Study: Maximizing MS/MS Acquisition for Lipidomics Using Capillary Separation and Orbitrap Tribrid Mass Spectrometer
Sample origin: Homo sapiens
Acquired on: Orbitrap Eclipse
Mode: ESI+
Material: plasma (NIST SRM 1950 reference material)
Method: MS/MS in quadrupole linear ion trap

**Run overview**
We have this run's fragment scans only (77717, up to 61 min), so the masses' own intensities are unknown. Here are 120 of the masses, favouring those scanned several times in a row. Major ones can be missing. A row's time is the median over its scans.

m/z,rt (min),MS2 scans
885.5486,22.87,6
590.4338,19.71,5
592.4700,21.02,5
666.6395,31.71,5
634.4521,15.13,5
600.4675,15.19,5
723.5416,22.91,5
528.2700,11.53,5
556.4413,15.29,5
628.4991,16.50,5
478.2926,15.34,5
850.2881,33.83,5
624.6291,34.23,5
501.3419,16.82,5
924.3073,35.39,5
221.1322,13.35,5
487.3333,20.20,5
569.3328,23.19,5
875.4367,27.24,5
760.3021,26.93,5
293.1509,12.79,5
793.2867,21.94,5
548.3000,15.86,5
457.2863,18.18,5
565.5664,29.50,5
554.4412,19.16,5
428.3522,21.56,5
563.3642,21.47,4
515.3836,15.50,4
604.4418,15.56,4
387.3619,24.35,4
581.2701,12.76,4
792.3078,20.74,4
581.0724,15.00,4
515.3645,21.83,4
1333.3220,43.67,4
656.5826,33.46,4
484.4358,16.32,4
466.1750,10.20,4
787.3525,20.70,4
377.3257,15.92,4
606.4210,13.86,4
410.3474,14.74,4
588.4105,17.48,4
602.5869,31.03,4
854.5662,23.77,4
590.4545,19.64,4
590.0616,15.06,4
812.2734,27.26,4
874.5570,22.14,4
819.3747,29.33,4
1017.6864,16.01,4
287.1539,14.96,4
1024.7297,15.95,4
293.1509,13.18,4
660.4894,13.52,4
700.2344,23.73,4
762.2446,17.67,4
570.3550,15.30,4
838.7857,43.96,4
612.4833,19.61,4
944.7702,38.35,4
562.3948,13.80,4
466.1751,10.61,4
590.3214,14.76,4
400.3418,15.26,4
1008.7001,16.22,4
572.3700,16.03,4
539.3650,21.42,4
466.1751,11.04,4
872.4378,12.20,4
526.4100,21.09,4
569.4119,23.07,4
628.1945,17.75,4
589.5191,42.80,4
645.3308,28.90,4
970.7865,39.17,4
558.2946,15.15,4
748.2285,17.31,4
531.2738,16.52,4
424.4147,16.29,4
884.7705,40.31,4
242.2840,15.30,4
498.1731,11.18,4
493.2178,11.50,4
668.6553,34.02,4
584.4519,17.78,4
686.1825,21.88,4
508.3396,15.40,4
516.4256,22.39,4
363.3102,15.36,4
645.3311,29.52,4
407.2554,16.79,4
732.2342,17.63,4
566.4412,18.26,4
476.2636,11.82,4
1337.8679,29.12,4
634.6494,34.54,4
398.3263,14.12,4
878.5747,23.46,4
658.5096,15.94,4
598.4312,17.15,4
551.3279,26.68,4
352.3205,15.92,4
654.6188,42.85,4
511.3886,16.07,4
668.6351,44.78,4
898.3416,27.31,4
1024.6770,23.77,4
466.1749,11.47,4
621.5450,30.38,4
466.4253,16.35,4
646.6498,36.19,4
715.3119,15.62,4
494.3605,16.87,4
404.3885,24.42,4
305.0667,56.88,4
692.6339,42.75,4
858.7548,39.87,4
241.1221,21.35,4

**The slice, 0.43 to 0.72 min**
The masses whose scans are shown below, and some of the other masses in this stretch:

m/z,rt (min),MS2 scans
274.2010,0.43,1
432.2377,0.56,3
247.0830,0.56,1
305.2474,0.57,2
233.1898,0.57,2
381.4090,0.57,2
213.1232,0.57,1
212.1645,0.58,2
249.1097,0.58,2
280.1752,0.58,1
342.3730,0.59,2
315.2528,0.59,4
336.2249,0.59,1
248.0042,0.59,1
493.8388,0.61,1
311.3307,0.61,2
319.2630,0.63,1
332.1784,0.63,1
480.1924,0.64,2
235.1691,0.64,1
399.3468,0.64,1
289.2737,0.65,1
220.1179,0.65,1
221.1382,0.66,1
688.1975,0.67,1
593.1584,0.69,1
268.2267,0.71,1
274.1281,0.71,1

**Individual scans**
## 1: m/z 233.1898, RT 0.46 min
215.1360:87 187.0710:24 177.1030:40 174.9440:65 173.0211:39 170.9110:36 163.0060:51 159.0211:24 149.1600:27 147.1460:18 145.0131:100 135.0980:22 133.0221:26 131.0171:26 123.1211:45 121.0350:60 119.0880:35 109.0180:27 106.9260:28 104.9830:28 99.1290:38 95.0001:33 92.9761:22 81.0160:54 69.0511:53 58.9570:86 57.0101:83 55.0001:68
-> Formula: undetermined. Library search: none.

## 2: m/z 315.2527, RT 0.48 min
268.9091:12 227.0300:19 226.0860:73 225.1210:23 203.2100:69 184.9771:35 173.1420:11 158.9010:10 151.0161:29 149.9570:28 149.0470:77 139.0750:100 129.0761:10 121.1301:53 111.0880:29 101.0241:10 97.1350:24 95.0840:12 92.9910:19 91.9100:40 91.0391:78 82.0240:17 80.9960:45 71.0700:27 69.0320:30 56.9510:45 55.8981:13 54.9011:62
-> Best ion formula, uncertain: C18H35O4+. Some main peaks are unassigned, so the spectrum may be mixed.

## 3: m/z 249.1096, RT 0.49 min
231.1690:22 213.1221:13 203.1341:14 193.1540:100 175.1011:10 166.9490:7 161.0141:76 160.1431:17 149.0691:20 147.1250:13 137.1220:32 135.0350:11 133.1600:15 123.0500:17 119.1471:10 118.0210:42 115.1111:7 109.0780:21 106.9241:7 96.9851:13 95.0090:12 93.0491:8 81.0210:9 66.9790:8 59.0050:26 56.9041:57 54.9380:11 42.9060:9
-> Ion formula C12H18NaO4+; adduct and structure open. This ion alone may not settle the call. Some main peaks are unassigned, so the spectrum may be mixed.

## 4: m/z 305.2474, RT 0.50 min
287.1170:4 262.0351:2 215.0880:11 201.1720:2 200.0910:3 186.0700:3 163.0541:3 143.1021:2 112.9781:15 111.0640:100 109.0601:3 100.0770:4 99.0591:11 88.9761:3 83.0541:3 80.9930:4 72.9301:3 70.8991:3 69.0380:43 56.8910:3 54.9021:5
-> Best ion formula, uncertain: C20H33O2+. Some main peaks are unassigned, so the spectrum may be mixed.

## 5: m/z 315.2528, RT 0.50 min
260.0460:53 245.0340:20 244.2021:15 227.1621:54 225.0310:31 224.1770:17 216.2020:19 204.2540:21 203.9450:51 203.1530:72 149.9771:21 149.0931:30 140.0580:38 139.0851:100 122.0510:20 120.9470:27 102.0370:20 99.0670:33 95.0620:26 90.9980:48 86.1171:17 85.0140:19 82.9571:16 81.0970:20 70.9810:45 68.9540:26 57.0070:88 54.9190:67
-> Best ion formula, uncertain: C18H35O4+. This scan alone may not settle the call. Some main peaks are unassigned, so the spectrum may be mixed.

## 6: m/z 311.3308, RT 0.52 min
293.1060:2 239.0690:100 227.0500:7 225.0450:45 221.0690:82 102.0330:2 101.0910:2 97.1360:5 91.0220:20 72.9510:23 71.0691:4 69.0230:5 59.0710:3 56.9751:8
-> Likely siloxane background ion. This scan alone may not settle the call.

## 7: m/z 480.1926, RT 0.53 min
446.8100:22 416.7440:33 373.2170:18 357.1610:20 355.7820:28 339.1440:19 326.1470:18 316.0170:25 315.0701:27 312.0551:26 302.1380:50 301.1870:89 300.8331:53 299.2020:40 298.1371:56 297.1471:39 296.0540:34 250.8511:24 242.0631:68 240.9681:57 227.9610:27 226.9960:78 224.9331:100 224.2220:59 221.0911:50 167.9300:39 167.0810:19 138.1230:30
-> Formula: undetermined. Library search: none.

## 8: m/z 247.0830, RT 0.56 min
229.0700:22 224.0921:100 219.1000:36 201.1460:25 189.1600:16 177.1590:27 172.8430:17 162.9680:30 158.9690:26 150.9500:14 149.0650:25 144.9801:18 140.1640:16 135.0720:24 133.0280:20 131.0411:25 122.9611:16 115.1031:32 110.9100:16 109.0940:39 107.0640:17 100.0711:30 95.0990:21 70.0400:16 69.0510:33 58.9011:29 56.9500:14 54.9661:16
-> Formula: undetermined. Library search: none.

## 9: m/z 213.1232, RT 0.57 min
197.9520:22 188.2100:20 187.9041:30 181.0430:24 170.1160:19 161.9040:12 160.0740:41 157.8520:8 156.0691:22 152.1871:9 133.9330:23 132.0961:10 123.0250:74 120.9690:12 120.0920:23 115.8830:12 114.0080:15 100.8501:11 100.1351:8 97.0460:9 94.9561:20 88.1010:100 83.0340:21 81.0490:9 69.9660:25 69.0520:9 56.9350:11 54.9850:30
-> Neutral losses: HNCO to 170.1160. Formula: undetermined. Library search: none.

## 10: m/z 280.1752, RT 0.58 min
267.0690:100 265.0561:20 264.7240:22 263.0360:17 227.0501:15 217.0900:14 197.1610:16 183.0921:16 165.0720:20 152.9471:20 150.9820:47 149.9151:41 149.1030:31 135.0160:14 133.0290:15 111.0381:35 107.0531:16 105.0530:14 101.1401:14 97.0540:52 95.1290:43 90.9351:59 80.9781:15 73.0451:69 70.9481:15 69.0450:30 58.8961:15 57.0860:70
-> Formula: undetermined. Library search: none.

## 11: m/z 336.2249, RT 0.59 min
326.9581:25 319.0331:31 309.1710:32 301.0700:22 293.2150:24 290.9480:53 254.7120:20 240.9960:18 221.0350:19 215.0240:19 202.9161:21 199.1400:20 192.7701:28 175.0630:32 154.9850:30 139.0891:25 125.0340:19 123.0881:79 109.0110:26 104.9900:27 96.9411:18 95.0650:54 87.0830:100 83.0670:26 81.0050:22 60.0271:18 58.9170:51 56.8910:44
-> Formula: undetermined. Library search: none.

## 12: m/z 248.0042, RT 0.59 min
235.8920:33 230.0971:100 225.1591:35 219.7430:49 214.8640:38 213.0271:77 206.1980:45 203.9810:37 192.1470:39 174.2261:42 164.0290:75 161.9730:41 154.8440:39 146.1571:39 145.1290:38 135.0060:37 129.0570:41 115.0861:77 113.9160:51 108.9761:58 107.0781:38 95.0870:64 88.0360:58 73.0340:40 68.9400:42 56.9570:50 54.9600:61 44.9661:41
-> Formula: undetermined. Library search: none.

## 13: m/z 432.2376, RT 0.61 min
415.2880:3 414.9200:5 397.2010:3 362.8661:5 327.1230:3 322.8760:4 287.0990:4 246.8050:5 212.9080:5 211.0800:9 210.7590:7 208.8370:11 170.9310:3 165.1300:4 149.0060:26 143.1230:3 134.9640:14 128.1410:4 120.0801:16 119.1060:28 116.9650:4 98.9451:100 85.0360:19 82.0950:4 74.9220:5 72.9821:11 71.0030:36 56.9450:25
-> Formula: undetermined. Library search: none.

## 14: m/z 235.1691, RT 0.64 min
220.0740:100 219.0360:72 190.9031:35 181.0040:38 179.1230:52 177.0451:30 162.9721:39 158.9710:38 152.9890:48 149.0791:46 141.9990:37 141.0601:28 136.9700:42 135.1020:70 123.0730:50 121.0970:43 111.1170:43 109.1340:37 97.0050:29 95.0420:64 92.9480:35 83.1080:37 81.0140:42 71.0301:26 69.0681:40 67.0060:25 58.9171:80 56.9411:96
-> Best ion formula, uncertain: C15H23O2+. Some main peaks are unassigned, so the spectrum may be mixed.

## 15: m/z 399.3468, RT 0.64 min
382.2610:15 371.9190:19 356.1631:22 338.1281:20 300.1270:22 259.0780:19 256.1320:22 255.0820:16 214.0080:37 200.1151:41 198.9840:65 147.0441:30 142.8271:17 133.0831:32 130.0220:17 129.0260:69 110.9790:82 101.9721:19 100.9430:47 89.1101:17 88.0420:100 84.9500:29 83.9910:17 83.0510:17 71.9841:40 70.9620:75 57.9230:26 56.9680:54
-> Best ion formula, uncertain: C24H47O4+. Some main peaks are unassigned, so the spectrum may be mixed.

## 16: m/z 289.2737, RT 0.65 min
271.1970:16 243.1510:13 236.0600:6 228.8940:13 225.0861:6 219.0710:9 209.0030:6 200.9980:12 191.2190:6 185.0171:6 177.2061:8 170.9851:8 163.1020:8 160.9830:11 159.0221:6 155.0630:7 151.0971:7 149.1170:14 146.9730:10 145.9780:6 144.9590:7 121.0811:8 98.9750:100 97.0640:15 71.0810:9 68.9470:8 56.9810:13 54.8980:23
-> Formula: undetermined. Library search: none.

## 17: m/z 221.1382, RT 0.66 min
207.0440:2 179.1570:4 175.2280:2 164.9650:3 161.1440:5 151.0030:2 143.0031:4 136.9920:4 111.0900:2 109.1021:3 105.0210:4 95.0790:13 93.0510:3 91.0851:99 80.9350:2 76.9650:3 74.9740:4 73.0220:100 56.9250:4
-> Best ion formula, uncertain: C10H21O5+. This ion alone may not settle the call. Some main peaks are unassigned, so the spectrum may be mixed.

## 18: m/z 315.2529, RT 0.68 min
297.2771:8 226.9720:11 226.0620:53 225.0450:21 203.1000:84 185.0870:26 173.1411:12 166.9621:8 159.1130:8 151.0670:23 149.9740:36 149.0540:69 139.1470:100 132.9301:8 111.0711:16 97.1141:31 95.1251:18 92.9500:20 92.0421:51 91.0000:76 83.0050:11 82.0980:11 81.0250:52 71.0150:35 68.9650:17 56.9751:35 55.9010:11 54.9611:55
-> Best ion formula, uncertain: C18H35O4+. Some main peaks are unassigned, so the spectrum may be mixed.

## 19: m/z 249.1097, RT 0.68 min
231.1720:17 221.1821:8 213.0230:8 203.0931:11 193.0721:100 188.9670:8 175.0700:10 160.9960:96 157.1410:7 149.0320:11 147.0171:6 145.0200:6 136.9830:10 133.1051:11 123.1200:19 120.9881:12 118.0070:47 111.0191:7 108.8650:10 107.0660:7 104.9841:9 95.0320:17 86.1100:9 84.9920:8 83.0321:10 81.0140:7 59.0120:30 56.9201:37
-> Ion formula C12H18NaO4+; adduct and structure open. This ion alone may not settle the call. Some main peaks are unassigned, so the spectrum may be mixed.

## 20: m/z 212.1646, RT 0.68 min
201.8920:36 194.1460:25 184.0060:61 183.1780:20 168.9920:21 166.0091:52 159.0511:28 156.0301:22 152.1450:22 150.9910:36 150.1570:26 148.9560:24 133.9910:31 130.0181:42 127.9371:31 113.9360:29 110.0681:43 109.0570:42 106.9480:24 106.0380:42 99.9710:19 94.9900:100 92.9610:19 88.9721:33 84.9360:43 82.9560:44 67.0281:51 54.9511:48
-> Best ion formula, uncertain: C12H22NO2+.

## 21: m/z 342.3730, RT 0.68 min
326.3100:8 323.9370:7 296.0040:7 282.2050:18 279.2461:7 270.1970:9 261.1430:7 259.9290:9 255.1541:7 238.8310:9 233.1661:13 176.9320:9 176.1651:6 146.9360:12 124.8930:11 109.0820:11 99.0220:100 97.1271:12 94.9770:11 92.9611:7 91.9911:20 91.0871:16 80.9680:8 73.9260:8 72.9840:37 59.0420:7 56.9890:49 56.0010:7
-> Best ion formula, uncertain: C22H48NO+. Some main peaks are unassigned, so the spectrum may be mixed.

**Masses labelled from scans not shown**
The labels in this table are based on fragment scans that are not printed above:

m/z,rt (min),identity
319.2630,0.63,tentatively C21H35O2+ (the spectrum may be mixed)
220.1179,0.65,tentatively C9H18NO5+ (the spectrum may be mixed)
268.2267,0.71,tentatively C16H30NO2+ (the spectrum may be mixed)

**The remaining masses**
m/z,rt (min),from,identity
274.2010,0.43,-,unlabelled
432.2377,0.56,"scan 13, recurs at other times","unlabelled (perhaps background, or a peak's tail)"
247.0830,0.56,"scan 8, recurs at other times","unlabelled (perhaps background, or a peak's tail)"
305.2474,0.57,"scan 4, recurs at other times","tentatively C20H33O2+ (the spectrum may be mixed) (perhaps background, or a peak's tail)"
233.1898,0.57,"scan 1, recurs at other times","unlabelled (perhaps background, or a peak's tail)"
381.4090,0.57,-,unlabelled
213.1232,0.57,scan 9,unlabelled
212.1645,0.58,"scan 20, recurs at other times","tentatively C12H22NO2+ (perhaps background, or a peak's tail)"
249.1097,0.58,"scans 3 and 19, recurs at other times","probably C12H18NaO4+ (the spectrum may be mixed) (perhaps background, or a peak's tail)"
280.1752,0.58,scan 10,unlabelled
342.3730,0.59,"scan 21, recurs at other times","tentatively C22H48NO+ (the spectrum may be mixed) (perhaps background, or a peak's tail)"
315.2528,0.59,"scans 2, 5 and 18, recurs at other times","tentatively C18H35O4+ (the spectrum may be mixed) (perhaps background, or a peak's tail)"
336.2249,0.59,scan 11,unlabelled
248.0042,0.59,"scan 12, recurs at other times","unlabelled (perhaps background, or a peak's tail)"
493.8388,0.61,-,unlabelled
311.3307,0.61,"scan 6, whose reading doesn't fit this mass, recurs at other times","unlabelled (perhaps background, or a peak's tail)"
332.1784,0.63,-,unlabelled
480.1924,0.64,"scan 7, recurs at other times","unlabelled (perhaps background, or a peak's tail)"
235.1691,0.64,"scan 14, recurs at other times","tentatively C15H23O2+ (the spectrum may be mixed) (perhaps background, or a peak's tail)"
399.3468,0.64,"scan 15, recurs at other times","tentatively C24H47O4+ (the spectrum may be mixed) (perhaps background, or a peak's tail)"
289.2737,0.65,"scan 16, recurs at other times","unlabelled (perhaps background, or a peak's tail)"
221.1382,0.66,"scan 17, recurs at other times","tentatively C10H21O5+ (the spectrum may be mixed) (perhaps background, or a peak's tail)"
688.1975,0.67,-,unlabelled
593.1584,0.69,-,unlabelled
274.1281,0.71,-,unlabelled